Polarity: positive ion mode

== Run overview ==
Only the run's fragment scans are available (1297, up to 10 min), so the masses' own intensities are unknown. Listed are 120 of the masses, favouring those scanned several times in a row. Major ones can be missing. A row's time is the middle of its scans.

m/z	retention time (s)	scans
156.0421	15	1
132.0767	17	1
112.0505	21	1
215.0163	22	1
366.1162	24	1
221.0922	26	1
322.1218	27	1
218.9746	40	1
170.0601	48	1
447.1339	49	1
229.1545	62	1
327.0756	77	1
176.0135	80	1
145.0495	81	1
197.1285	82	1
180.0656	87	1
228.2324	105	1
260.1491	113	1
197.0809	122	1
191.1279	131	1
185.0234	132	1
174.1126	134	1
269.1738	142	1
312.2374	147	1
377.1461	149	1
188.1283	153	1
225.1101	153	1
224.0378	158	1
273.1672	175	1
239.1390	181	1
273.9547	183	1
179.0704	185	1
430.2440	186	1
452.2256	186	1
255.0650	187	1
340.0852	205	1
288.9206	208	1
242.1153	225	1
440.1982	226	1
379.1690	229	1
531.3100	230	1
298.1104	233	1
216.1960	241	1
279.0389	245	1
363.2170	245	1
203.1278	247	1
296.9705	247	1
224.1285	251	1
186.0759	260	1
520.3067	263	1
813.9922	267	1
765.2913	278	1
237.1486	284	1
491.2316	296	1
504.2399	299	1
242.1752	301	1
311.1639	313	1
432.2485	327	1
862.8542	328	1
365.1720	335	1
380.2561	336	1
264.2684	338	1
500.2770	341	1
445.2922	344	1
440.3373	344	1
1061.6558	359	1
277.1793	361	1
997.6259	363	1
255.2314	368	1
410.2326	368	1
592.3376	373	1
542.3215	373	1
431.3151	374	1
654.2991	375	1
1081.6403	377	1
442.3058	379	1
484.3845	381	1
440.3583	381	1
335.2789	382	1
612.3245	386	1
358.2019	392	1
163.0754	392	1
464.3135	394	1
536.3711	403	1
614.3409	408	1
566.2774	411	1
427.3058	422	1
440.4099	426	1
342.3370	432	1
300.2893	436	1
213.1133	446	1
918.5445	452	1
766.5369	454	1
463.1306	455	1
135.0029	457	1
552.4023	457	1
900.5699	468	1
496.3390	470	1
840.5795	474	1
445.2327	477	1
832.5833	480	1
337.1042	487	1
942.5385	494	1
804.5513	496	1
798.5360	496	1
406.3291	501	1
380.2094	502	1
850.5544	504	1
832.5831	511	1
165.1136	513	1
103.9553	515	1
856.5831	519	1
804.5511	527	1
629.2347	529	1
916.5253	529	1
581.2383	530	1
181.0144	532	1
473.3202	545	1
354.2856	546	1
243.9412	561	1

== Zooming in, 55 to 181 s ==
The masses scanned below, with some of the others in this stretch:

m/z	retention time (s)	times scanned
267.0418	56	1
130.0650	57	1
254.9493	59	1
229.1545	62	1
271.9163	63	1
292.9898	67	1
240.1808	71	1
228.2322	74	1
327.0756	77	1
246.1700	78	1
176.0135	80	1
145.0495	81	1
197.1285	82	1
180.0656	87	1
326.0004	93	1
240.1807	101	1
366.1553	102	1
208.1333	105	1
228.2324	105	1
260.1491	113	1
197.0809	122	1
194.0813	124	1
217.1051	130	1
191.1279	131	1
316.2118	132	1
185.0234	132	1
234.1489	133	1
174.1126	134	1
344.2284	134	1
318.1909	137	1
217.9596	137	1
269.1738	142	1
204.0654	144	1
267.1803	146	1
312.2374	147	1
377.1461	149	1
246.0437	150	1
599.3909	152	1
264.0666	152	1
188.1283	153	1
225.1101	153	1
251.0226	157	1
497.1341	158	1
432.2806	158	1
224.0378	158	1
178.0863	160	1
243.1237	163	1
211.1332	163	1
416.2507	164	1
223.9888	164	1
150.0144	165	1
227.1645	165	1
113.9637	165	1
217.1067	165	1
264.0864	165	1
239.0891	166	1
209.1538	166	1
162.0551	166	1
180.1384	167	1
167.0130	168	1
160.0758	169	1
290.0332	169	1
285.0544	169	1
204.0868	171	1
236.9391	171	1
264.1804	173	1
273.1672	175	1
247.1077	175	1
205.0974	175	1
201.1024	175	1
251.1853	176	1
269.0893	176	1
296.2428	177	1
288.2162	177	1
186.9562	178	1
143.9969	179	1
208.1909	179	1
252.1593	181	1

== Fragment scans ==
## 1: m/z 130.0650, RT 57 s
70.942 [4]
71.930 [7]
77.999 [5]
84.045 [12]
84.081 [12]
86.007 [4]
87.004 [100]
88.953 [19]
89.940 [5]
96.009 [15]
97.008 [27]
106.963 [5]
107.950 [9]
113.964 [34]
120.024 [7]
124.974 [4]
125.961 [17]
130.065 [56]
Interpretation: Tentative composition C9H8N+. May be an in-source fragment. Some main peaks are unassigned, so the spectrum may be mixed.

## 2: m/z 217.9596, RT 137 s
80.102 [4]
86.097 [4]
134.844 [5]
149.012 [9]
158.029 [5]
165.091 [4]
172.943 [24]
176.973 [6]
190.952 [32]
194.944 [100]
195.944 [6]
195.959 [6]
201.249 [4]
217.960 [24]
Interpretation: Likely inorganic or metal-containing ion.

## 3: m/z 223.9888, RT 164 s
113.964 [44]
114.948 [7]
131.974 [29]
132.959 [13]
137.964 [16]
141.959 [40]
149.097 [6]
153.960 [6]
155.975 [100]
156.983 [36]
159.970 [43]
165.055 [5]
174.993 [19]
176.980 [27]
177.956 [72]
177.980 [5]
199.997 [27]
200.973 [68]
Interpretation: Likely inorganic or metal-containing ion.

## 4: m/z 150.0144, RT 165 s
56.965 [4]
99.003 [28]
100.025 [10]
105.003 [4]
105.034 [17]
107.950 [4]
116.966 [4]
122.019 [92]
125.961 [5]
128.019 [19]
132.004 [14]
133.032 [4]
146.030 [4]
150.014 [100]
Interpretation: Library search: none. No formula scored well. Precursor loses H2O to 132.004, CO to 122.019.

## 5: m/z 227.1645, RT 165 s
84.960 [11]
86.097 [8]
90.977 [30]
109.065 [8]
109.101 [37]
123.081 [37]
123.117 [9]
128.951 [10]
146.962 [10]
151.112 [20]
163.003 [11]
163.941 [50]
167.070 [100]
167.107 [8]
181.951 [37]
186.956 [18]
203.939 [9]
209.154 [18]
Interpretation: Tentative composition C13H23O3+. Some main peaks are unassigned, so the spectrum may be mixed.

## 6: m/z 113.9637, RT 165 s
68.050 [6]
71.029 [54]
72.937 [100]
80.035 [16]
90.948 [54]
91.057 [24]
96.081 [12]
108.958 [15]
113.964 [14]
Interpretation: Probably not a sample metabolite as such: iron adduct ion, FeC2H4NO+.

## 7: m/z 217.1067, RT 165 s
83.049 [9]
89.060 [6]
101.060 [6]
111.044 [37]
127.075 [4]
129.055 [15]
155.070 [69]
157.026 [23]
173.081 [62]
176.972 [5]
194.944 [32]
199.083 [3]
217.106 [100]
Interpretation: Tentatively Lactone G (AA-DEG), O=C1CCCCC(=O)OCCOCCO1 (C10H16O5, [M+H]+).
Ranked candidates for C10H16O5 [M+H]+:
- Lactone G (AA-DEG), O=C1CCCCC(=O)OCCOCCO1 60%
- not listed 40%
Peaks:
- m/z 83.049 C5H7O+
- m/z 89.060 C4H9O2+
- m/z 101.060 C5H9O2+
- m/z 111.044 C6H7O2+
- m/z 127.075 C7H11O2+ (loss of C3H6O3)
- m/z 129.055 C6H9O3+ (loss of C4H8O2)
- m/z 155.070 C8H11O3+ (loss of C2H6O2)
- m/z 173.081 C8H13O4+ (loss of C2H4O)
- m/z 217.106 precursor

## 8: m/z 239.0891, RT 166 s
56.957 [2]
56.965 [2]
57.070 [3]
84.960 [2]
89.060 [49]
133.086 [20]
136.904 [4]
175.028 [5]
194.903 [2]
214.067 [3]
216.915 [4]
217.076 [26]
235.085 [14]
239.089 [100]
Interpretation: Appears at about the same time as scan 7, and together they fit one molecule, C10H16O5, as [M+H]+ there and [M+Na]+ here. That would make the ion C10H16NaO5+.
Peaks:
- m/z 57.070 C4H9+
- m/z 89.060 C4H9O2+
- m/z 133.086 C6H13O3+
- m/z 239.089 precursor

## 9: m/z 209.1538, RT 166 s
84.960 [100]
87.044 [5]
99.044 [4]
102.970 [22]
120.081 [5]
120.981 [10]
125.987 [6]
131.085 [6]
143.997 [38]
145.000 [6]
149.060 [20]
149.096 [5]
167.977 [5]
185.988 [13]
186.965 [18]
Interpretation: Ion formula C13H21O2+; adduct and structure open. A better scan would help confirm this. Some main peaks are unassigned, so the spectrum may be mixed.

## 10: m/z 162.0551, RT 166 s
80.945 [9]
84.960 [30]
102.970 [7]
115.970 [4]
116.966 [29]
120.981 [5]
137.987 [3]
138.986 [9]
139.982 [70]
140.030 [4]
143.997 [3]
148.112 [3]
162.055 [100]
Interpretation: Probably not a sample metabolite as such: magnesium adduct ion, MgC3H12N3OS+.

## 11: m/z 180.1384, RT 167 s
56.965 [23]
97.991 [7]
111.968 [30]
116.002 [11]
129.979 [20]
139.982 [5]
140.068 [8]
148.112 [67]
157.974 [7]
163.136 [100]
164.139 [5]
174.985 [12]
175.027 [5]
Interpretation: Tentative composition C11H18NO+.
Peaks:
- m/z 148.112 C10H14N+ (loss of CH4O)
- m/z 163.136 C11H17N+•

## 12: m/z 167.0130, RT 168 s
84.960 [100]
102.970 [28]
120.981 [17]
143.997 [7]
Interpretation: Likely inorganic or metal-containing ion.

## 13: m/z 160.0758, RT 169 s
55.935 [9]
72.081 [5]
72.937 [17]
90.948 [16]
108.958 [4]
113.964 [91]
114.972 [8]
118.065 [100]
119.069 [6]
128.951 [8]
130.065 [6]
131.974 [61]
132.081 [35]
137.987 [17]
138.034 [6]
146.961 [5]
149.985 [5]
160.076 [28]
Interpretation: Ion formula C10H10NO+; adduct and structure open. May be an in-source fragment. Some main peaks are unassigned, so the spectrum may be mixed.

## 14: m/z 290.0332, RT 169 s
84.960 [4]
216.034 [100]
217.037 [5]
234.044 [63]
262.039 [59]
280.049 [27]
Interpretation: Probably not a sample metabolite as such: calcium adduct ion, CaC12H12NO5+.

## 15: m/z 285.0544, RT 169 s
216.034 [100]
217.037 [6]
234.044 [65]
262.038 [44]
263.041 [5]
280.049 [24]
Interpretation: Probably not a sample metabolite as such: calcium adduct ion, CaC13H13N2O3+.

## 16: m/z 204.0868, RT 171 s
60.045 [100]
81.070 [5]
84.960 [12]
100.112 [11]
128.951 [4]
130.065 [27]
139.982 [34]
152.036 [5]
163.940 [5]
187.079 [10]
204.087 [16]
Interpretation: Tentative composition C8H14NO5+. A better scan would help confirm this.
Peaks:
- m/z 60.045 C2H6NO+
- m/z 81.070 C6H9+
- m/z 204.087 precursor

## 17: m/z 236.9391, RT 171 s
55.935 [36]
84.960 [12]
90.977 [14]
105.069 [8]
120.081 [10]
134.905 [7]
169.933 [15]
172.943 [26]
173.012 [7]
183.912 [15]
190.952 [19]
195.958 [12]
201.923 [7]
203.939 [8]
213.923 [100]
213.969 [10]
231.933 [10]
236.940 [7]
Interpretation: Likely inorganic or metal-containing ion.

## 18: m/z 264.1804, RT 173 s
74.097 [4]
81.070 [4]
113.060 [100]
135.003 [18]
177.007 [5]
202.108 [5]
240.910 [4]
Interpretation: Ion C12H26NO5+, likely [M+NH4]+ of C12H22O5; structure open.
Ranked candidates for C12H22O5 [M+NH4]+:
- 2-[2-(2-ethoxyethoxy)ethoxy]ethyl 2-methylprop-2-enoate, C=C(C)C(=O)OCCOCCOCCOCC 27%
- not listed 73%
Peaks:
- m/z 81.070 C6H9+
- m/z 113.060 C6H9O2+
- m/z 202.108 C9H16NO4+

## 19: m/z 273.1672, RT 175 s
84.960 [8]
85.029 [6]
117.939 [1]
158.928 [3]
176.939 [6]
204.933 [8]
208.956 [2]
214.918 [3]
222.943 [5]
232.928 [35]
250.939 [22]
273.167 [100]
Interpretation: Likely inorganic or metal-containing ion.

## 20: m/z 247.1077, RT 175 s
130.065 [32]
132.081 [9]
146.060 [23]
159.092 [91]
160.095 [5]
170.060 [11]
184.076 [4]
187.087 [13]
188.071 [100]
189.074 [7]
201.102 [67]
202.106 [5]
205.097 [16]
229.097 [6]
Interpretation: [M+H]+ of N-Acetyltryptophan (C13H14N2O3); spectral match. CC(=O)NC(Cc1c[nH]c2ccccc12)C(=O)O.
Peaks:
- m/z 130.065 C9H8N+ indolylmethyl (quinolinium)
- m/z 132.081 C9H10N+ (*Cc1c[nH]c2ccccc12)
- m/z 146.060 C9H8NO+
- m/z 159.092 C10H11N2+ tryptophan immonium
- m/z 170.060 C11H8NO+ (loss of C2H7NO2)
- m/z 184.076 C12H10NO+ (loss of CH5NO2)
- m/z 187.087 C11H11N2O+ (loss of C2H4O2)
- m/z 188.071 C11H10NO2+ (*C(Cc1c[nH]c2ccccc12)C(=O)O)
- m/z 201.102 C12H13N2O+ (loss of CH2O2)
- m/z 205.097 C11H13N2O2+ (loss of C2H2O)
- m/z 229.097 C13H13N2O2+ (loss of H2O)

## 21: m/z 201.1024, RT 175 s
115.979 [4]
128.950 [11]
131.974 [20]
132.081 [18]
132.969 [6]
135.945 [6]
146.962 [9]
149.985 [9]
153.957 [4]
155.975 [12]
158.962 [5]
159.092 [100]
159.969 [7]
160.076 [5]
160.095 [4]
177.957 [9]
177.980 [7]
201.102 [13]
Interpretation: Tentative composition C12H13N2O+.
Peaks:
- m/z 132.081 C9H10N+ (loss of C3H3NO)
- m/z 159.092 C10H11N2+ (loss of C2H2O)
- m/z 160.076 C10H10NO+ (loss of C2H3N)
- m/z 201.102 precursor

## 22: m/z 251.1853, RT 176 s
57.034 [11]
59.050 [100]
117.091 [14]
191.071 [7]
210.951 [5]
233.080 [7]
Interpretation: Ion C12H27O5+, likely [M+H]+ of C12H26O5; structure open. Class: Organooxygen compounds. A better scan would help confirm this.
Ranked candidates for C12H26O5 [M+H]+:
- Tetrapropylene glycol, CC(O)COC(C)COC(C)COC(C)CO 47%
- CC(O)COC(C)COCC(C)OCC(C)O 5%
- 1-[2-[2-(2-hydroxypropoxy)propoxy]propoxy]propan-2-ol, CC(O)COCC(C)OCC(C)OCC(C)O 5%
- CC(O)COCC(C)OC(C)COCC(C)O 4%
- not listed 39%
Peaks:
- m/z 57.034 C3H5O+
- m/z 59.050 C3H7O+
- m/z 117.091 C6H13O2+

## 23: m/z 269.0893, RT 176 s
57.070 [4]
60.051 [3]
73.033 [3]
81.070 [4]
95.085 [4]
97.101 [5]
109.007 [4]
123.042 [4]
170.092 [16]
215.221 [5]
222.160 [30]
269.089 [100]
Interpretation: Comes out with scan 20, and together they fit one molecule, C13H14N2O3, as [M+H]+ there and [M+Na]+ here. The ion is then C13H14N2NaO3+.

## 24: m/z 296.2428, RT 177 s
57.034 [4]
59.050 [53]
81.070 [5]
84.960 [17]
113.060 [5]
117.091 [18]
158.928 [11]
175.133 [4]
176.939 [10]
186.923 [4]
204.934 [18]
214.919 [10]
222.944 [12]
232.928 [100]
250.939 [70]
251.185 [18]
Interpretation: Ion C14H34NO5+, likely [M+NH4]+ of C14H30O5; structure open. Some main peaks are unassigned, so the spectrum may be mixed.

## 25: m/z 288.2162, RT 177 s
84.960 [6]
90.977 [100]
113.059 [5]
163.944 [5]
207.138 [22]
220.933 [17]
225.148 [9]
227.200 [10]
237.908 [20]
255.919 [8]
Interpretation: Likely inorganic or metal-containing ion.

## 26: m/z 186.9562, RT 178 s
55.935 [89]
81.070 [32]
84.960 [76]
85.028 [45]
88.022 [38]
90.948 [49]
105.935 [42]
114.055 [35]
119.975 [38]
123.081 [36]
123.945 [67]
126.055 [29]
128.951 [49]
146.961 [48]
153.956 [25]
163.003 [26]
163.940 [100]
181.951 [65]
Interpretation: Likely inorganic or metal-containing ion.

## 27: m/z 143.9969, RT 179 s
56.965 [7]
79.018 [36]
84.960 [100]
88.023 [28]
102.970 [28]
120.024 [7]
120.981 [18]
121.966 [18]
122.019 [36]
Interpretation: Likely inorganic or metal-containing ion. A better scan would help confirm this.

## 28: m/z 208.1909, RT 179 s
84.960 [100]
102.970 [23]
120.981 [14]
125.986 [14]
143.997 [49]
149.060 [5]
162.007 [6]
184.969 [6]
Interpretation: Tentative composition C10H26NO3+. This spectrum alone may not be enough to confirm it. Some main peaks are unassigned, so the spectrum may be mixed.

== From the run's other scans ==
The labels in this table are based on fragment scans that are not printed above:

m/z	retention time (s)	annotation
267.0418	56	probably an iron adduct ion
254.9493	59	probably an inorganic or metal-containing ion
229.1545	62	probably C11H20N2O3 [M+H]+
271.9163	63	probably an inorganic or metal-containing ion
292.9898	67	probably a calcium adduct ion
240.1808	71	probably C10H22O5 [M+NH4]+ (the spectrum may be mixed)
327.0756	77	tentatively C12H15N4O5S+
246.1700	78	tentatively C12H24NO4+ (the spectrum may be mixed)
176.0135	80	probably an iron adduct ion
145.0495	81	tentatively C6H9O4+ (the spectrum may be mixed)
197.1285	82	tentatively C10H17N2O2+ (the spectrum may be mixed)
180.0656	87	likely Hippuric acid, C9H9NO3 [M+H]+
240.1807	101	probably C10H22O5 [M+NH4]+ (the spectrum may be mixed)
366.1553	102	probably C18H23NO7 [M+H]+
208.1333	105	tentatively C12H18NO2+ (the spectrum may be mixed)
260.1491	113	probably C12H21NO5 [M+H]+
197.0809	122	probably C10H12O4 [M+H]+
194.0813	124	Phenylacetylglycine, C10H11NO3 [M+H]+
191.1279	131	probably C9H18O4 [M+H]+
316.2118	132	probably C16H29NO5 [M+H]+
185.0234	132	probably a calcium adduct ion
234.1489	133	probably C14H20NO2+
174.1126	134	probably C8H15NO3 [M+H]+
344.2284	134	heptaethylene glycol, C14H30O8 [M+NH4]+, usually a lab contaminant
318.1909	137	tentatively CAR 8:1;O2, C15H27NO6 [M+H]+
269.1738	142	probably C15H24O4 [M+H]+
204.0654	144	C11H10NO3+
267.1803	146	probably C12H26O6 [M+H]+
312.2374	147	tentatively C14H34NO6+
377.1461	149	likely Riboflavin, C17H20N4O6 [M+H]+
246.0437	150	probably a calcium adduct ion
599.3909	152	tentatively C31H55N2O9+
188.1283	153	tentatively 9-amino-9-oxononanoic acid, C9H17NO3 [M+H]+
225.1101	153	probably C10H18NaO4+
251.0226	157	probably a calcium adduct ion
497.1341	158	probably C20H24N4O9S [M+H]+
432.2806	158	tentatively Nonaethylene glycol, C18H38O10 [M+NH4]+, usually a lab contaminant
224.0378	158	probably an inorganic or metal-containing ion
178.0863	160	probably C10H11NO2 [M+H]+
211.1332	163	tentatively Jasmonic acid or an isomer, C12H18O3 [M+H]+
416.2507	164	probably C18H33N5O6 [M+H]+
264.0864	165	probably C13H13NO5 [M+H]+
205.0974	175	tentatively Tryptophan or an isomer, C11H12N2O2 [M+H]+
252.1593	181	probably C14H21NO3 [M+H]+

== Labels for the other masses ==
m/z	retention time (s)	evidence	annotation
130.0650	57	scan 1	tentatively C9H8N+ (the spectrum may be mixed)
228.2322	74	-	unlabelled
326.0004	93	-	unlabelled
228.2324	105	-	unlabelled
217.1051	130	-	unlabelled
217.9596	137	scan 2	probably an inorganic or metal-containing ion
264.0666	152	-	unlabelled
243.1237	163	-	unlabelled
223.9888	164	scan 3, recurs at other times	probably an inorganic or metal-containing ion (perhaps background, or a peak's tail)
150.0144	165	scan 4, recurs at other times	unlabelled (perhaps background, or a peak's tail)
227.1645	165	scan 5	tentatively C13H23O3+ (the spectrum may be mixed)
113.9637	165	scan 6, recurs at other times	probably an iron adduct ion (perhaps background, or a peak's tail)
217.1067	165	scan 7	tentatively Lactone G (AA-DEG), C10H16O5 [M+H]+, usually a lab contaminant
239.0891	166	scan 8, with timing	probably [M+Na]+ of the molecule that gives 217.1067 (tentatively Lactone G (AA-DEG)), usually a lab contaminant
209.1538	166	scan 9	probably C13H21O2+ (the spectrum may be mixed)
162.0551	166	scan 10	probably a magnesium adduct ion
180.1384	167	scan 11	tentatively C11H18NO+
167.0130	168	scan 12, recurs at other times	probably an inorganic or metal-containing ion (perhaps background, or a peak's tail)
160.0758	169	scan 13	probably C10H10NO+ (the spectrum may be mixed)
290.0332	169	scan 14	probably a calcium adduct ion
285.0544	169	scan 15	probably a calcium adduct ion
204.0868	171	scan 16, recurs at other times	tentatively C8H14NO5+ (perhaps background, or a peak's tail)
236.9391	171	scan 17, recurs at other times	probably an inorganic or metal-containing ion (perhaps background, or a peak's tail)
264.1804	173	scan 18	probably C12H22O5 [M+NH4]+
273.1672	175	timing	probably [M+Na]+ of the molecule that gives 251.1853 (C12H26O5)
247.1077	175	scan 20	putatively N-Acetyltryptophan, C13H14N2O3 [M+H]+
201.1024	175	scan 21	tentatively C12H13N2O+
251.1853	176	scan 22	probably C12H26O5 [M+H]+
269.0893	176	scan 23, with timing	probably [M+Na]+ of the molecule that gives 247.1077 (putatively N-Acetyltryptophan)
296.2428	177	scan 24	probably C14H30O5 [M+NH4]+ (the spectrum may be mixed)
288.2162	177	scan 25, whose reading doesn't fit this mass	unlabelled
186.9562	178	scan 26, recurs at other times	probably an inorganic or metal-containing ion (perhaps background, or a peak's tail)
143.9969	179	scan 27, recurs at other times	probably an inorganic or metal-containing ion (perhaps background, or a peak's tail)
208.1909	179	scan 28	tentatively C10H26NO3+ (the spectrum may be mixed)

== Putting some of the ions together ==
- At 165 s, 2 masses probably come from one molecule, tentatively Lactone G (AA-DEG) (C10H16O5), usually a lab contaminant: 217.1067 [M+H]+ and 239.0891 [M+Na]+.
- At 175 s, 2 masses probably come from one molecule, putatively N-Acetyltryptophan (C13H14N2O3): 247.1077 [M+H]+ and 269.0893 [M+Na]+.
- At 176 s, 2 masses probably come from one molecule, C12H26O5: 251.1853 [M+H]+ and 273.1672 [M+Na]+.